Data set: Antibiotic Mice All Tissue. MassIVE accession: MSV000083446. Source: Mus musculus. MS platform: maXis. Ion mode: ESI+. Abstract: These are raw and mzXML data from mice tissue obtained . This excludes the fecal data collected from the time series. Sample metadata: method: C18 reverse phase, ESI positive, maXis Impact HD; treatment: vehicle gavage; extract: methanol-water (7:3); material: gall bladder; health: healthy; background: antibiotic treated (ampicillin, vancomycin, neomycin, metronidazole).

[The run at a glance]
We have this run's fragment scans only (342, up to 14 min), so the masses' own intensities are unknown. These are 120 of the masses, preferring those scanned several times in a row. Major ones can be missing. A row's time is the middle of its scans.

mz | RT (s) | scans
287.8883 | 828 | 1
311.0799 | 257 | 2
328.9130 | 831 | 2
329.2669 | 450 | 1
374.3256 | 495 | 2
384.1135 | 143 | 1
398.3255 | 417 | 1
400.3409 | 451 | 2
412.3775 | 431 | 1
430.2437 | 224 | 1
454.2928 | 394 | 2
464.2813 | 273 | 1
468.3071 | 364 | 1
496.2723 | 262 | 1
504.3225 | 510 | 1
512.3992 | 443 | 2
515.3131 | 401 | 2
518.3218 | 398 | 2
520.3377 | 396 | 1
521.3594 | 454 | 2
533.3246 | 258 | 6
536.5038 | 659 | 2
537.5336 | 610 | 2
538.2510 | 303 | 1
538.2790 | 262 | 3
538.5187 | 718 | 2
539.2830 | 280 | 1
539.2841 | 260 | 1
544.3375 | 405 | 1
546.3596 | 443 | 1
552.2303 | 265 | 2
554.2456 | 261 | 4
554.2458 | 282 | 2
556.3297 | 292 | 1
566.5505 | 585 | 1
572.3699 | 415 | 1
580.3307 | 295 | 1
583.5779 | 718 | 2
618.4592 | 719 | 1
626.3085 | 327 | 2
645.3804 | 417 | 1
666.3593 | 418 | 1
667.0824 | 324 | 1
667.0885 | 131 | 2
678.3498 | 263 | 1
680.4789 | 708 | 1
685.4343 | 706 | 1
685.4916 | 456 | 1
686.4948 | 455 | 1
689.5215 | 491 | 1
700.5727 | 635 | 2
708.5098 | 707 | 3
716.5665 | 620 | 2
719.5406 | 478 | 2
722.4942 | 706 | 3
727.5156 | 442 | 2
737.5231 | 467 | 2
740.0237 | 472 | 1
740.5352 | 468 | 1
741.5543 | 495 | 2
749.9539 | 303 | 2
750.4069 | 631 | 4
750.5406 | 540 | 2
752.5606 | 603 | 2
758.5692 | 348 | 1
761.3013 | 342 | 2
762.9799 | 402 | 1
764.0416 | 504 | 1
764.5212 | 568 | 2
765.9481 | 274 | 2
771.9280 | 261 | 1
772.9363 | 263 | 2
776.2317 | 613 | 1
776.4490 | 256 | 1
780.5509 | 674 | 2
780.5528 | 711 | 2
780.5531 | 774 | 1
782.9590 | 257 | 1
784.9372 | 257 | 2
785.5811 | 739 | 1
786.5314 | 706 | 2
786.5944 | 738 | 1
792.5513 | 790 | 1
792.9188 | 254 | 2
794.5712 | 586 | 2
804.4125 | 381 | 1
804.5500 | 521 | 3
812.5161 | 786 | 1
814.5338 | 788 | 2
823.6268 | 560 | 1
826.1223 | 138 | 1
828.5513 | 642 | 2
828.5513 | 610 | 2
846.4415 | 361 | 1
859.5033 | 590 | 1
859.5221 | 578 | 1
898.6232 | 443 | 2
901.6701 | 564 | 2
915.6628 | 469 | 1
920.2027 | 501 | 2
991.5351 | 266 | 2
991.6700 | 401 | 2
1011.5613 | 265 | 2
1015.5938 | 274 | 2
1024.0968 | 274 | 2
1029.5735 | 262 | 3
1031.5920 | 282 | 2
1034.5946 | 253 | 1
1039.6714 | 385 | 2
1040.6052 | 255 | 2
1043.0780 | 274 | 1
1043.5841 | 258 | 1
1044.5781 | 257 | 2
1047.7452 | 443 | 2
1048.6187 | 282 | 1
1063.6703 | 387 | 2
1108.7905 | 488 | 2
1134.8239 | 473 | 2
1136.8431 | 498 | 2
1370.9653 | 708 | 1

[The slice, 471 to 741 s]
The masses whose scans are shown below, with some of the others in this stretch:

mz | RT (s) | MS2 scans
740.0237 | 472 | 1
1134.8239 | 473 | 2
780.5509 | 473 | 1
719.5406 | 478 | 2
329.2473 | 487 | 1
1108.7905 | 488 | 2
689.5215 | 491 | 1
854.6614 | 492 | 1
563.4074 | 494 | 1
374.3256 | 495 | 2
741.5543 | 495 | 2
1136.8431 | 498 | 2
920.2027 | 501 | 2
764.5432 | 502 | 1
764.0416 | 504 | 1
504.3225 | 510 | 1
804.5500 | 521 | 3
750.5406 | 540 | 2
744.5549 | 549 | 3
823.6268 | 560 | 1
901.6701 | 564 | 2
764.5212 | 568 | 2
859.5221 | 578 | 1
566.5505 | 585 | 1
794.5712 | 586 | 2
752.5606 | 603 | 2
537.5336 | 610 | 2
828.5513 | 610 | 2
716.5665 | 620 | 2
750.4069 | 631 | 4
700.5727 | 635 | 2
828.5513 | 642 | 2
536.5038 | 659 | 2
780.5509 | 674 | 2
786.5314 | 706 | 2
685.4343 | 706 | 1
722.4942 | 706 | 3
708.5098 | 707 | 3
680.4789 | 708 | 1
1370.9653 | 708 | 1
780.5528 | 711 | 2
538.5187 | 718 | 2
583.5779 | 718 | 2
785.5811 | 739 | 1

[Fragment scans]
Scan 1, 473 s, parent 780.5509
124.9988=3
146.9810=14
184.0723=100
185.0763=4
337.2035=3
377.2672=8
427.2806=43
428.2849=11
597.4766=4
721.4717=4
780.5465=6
Lipid PC 36:5 (C44H78NO8P, [M+H]+); chains and positions are not fixed. Confidence 0.92.
Peak assignments: 184.0723 C5H15NO4P+; 377.2672 C23H37O4+; 780.5465 precursor

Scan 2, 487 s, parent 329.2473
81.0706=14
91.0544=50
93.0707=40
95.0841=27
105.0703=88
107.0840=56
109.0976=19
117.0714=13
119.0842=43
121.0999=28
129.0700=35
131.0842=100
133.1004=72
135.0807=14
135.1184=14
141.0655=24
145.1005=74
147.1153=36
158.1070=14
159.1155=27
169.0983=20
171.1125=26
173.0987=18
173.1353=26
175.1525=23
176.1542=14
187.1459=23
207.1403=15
The ion is C22H33O2+. Confidence 1.00.
Peak assignments: 91.0544 C7H7+; 95.0841 C7H11+; 105.0703 C8H9+; 107.0840 C8H11+; 119.0842 C9H11+; 121.0999 C9H13+; 129.0700 C10H9+; 131.0842 C10H11+; 133.1004 C10H13+; 135.0807 C9H11O+; 145.1005 C11H13+; 147.1153 C11H15+; 159.1155 C12H15+; 176.1542 C13H20+•

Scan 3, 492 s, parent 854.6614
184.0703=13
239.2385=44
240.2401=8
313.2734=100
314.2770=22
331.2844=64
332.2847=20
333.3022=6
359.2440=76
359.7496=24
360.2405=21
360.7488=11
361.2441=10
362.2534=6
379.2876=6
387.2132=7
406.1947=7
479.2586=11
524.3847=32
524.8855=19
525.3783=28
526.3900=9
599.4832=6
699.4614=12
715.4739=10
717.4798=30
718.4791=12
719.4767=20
Ion formula probably C49H93NO8P+. Confidence 0.59. Likely class: Glycerophospholipids.
Peak assignments: 313.2734 C19H37O3+; 331.2844 C19H39O4+; 359.2440 C22H33NO3+•; 406.1947 C18H33NO7P+; 524.3847 C30H55NO4P+

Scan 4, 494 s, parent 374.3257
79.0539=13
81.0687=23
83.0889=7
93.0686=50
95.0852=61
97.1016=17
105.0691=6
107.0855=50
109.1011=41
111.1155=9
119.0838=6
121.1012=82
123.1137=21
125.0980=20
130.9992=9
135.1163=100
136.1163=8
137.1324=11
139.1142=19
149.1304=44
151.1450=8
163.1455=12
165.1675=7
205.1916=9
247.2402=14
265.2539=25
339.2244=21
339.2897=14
Ion formula probably C21H44NO4+. This ion alone may not settle the call. Confidence 0.74.
Peak assignments: 79.0539 C6H7+; 81.0687 C6H9+; 93.0686 C7H9+; 95.0852 C7H11+; 97.1016 C7H13+; 105.0691 C8H9+; 107.0855 C8H11+; 109.1011 C8H13+; 111.1155 C8H15+; 121.1012 C9H13+; 135.1163 C10H15+; 137.1324 C10H17+; 247.2402 C18H31+; 339.2897 C21H39O3+

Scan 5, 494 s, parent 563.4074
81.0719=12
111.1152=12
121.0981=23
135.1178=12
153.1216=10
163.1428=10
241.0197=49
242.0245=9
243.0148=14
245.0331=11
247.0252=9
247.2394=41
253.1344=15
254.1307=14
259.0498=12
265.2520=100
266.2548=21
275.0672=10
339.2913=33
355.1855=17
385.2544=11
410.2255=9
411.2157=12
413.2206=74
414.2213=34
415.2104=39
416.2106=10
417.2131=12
Ion formula probably C37H55O4+. Much of the strong signal is not assigned to this ion.

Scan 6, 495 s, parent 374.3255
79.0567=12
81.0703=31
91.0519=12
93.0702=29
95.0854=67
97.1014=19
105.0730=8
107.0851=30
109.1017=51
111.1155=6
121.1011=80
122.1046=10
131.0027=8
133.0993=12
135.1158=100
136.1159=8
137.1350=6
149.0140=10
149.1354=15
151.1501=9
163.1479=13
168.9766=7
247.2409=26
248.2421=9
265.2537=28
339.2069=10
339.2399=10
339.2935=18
Tentative: MG 18:1 (C21H40O4, [M+NH4]+). (monoacylglycerol).
Peak assignments: 81.0703 C6H9+; 93.0702 C7H9+; 95.0854 C7H11+; 97.1014 C7H13+; 107.0851 C8H11+; 109.1017 C8H13+; 111.1155 C8H15+; 121.1011 C9H13+; 135.1158 C10H15+; 163.1479 C12H19+; 247.2409 C18H31+

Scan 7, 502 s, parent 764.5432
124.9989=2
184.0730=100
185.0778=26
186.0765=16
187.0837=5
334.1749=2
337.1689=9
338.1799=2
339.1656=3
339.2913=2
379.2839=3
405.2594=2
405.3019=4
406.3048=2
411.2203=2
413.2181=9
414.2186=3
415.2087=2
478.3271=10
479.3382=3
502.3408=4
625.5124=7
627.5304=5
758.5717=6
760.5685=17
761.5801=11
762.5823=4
Likely the lipid PC 32:1;O2 (C40H78NO10P, [M+H]+). Confidence 0.76.
Peak assignments: 184.0730 C5H15NO4P+; 478.3271 C24H49NO6P+; 625.5124 C34H74O7P+

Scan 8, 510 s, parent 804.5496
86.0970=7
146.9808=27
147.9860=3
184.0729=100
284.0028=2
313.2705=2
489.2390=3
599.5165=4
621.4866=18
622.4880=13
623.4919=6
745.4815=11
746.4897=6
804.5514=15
Lipid PC 38:7 (C46H78NO8P, [M+H]+); chains and positions are not fixed. Confidence 0.93.
Peak assignments: 86.0970 C5H12N+; 184.0729 C5H15NO4P+; 745.4815 C43H70O8P+; 804.5514 precursor

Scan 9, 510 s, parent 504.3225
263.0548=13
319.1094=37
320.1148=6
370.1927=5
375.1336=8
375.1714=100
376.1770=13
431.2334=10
[M+NH4]+ of C29H43O4P; best candidate, uncertain: CC(C)(C)c1cc2c(c(C(C)(C)C)c1)OP(=O)(O)Oc1c(cc(C(C)(C)C)cc1C(C)(C)C)C2. Confidence 0.58.
Candidates for C29H43O4P [M+NH4]+, with the chance of each: CC(C)(C)c1cc2c(c(C(C)(C)C)c1)OP(=O)(O)Oc1c(cc(C(C)(C)C)cc1C(C)(C)C)C2, p=0.58; none of these, p=0.42
Peak assignments: 319.1094 C17H20O4P+; 375.1714 C21H28O4P+; 431.2334 C25H36O4P+

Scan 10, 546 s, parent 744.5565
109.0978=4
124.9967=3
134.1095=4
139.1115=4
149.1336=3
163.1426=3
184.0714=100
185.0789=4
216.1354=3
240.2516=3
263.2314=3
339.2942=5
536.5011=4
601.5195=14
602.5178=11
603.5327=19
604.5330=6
The ion is C41H79NO8P+. Confidence 0.99. Likely class: Glycerophospholipids.
Peak assignments: 184.0714 C5H15NO4P+; 185.0789 C9H13O4+; 601.5195 C39H69O4+; 603.5327 C39H71O4+

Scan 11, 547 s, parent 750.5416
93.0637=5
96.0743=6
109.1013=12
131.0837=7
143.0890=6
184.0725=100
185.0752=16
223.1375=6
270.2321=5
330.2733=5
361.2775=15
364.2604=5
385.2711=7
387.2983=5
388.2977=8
Ion formula probably C43H77NO7P+. Confidence 0.77. Likely class: Glycerophospholipids.
Peak assignments: 109.1013 C8H13+; 184.0725 C5H15NO4P+; 387.2983 C22H44O3P+

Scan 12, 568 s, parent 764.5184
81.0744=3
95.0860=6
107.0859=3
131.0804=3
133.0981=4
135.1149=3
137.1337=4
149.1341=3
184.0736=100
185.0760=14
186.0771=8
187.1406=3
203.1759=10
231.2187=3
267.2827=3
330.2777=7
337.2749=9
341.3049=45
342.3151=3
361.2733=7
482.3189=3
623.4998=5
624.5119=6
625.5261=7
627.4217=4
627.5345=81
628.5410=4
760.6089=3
The ion is C43H75NO8P+. Confidence 0.98. Likely class: Glycerophospholipids.
Peak assignments: 95.0860 C7H11+; 330.2777 C22H36NO+; 341.3049 C21H41O3+; 361.2733 C23H37O3+; 623.4998 C41H67O4+; 624.5119 C37H71NO4P+; 627.5345 C41H71O4+

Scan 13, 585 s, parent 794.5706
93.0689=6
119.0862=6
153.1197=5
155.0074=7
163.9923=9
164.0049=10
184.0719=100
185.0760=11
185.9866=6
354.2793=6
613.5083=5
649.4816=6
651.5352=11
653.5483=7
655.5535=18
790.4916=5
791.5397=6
The ion is C45H81NO8P+. Confidence 1.00. Likely class: Glycerophospholipids.
Peak assignments: 93.0689 C7H9+; 184.0719 C5H15NO4P+; 354.2793 C24H36NO+; 651.5352 C43H71O4+; 653.5483 C43H73O4+

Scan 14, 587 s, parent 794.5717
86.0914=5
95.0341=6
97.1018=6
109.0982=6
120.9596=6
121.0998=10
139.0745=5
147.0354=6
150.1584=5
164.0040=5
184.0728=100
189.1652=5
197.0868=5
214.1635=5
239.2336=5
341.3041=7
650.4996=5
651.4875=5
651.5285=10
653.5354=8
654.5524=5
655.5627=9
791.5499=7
Ion formula probably C45H81NO8P+. Confidence 0.52.
Peak assignments: 95.0341 C2H7O4+; 97.1018 C7H13+; 121.0998 C9H13+; 139.0745 C8H11O2+; 184.0728 C5H15NO4P+; 341.3041 C21H41O3+; 651.4875 C42H68O3P+; 654.5524 C39H77NO4P+; 655.5627 C43H75O4+

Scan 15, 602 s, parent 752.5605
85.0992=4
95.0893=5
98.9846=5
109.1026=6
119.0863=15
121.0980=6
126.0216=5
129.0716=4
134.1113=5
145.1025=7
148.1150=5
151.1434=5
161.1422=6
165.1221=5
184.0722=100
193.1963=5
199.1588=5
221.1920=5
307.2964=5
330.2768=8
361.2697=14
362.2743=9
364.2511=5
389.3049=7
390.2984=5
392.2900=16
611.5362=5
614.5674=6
The ion is best explained as C43H79NO7P+.
Peak assignments: 98.9846 H4O4P+; 184.0722 C5H15NO4P+; 307.2964 C21H39O+; 330.2768 C22H36NO+; 361.2697 C23H37O3+; 389.3049 C25H41O3+; 390.2984 C24H40NO3+; 392.2900 C20H43NO4P+; 611.5362 C41H71O3+

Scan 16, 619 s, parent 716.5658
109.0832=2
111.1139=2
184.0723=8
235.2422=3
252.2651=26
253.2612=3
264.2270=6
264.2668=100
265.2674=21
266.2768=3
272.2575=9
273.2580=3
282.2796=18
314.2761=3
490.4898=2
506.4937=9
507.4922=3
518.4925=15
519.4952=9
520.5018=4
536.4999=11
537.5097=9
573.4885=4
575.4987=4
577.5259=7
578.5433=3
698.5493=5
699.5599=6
[M+H]+ of C40H77NO9. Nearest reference: HexCer 34:1;O3; the fit is partial. Only the total of carbons and double bonds is known. Class: hexosylceramide.
Peak assignments: 264.2668 C18H34N+; 272.2575 C16H34NO2+; 282.2796 C18H36NO+; 506.4937 C33H64NO2+; 518.4925 C34H64NO2+; 536.4999 C34H66NO3+

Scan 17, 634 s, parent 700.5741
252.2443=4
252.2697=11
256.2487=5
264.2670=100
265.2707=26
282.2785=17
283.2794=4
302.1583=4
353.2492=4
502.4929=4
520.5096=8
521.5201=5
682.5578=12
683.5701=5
hexosylceramide; HexCer 18:1;O2/16:0; C40H77NO8; [M+H]+.
Peak assignments: 264.2670 C18H34N+; 282.2785 C18H36NO+; 520.5096 C34H66NO2+; 682.5578 C40H76NO7+

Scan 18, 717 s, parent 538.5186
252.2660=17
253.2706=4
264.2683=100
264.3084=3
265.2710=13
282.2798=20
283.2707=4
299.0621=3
Lipid: Cer 18:1;O2/16:0 (C34H67NO3, [M+H]+).
Peak assignments: 252.2660 C17H34N+; 264.2683 C18H34N+; 282.2798 C18H36NO+

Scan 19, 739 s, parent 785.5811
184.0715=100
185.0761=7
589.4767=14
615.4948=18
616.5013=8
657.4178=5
Ion formula probably C43H82N2O8P+. Confidence 0.66.
Peak assignments: 184.0715 C5H15NO4P+; 616.5013 C35H71NO5P+; 657.4178 C34H62N2O8P+

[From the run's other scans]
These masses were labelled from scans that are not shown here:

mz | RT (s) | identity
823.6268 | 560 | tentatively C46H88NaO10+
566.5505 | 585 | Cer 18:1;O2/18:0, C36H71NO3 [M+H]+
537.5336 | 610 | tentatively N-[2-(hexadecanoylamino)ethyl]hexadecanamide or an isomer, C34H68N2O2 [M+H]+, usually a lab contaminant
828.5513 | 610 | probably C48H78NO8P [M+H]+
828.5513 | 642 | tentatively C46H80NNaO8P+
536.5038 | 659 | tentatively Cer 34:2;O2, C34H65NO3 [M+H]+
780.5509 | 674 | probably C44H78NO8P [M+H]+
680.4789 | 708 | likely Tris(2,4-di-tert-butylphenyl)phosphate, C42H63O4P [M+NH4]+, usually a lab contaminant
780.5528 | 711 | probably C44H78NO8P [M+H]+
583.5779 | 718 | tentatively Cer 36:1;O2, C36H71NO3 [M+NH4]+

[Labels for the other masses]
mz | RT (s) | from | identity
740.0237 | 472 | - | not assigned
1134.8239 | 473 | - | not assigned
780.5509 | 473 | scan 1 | PC 36:5, C44H78NO8P [M+H]+
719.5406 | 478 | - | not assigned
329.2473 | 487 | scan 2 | C22H33O2+
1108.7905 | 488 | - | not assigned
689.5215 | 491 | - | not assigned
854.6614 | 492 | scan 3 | tentatively C49H93NO8P+
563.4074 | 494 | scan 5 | tentatively C37H55O4+ (the spectrum may be mixed)
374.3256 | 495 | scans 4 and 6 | tentatively MG 18:1 or an isomer, C21H40O4 [M+NH4]+
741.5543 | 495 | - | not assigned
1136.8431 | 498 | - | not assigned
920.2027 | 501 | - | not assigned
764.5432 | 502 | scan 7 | likely PC 32:1;O2, C40H78NO10P [M+H]+
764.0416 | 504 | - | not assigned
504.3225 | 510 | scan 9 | tentatively CC(C)(C)c1cc2c(c(C(C)(C)C)c1)OP(=O)(O)Oc1c(cc(C(C)(C)C)cc1C(C)(C)C)C2, C29H43O4P [M+NH4]+, usually a lab contaminant
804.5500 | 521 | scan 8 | PC 38:7, C46H78NO8P [M+H]+
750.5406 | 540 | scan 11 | tentatively C43H77NO7P+
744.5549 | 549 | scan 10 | C41H79NO8P+
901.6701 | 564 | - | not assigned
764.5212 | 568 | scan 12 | C43H75NO8P+
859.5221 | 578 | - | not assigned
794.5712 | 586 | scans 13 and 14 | C45H81NO8P+
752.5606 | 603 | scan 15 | C43H79NO7P+
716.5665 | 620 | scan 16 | tentatively HexCer 34:1;O3 or an isomer, C40H77NO9 [M+H]+
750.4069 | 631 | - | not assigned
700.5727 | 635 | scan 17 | HexCer 18:1;O2/16:0, C40H77NO8 [M+H]+
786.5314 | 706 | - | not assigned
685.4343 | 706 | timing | probably [M+Na]+ of the molecule that gives 680.4789 (likely Tris(2,4-di-tert-butylphenyl)phosphate), usually a lab contaminant
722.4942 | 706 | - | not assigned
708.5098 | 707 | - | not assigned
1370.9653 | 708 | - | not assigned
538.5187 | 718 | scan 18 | Cer 18:1;O2/16:0, C34H67NO3 [M+H]+
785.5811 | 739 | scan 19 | tentatively C43H82N2O8P+

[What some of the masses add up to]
- At 708 s, 2 masses probably come from one molecule, likely Tris(2,4-di-tert-butylphenyl)phosphate (C42H63O4P), usually a lab contaminant: 680.4789 [M+NH4]+ and 685.4343 [M+Na]+.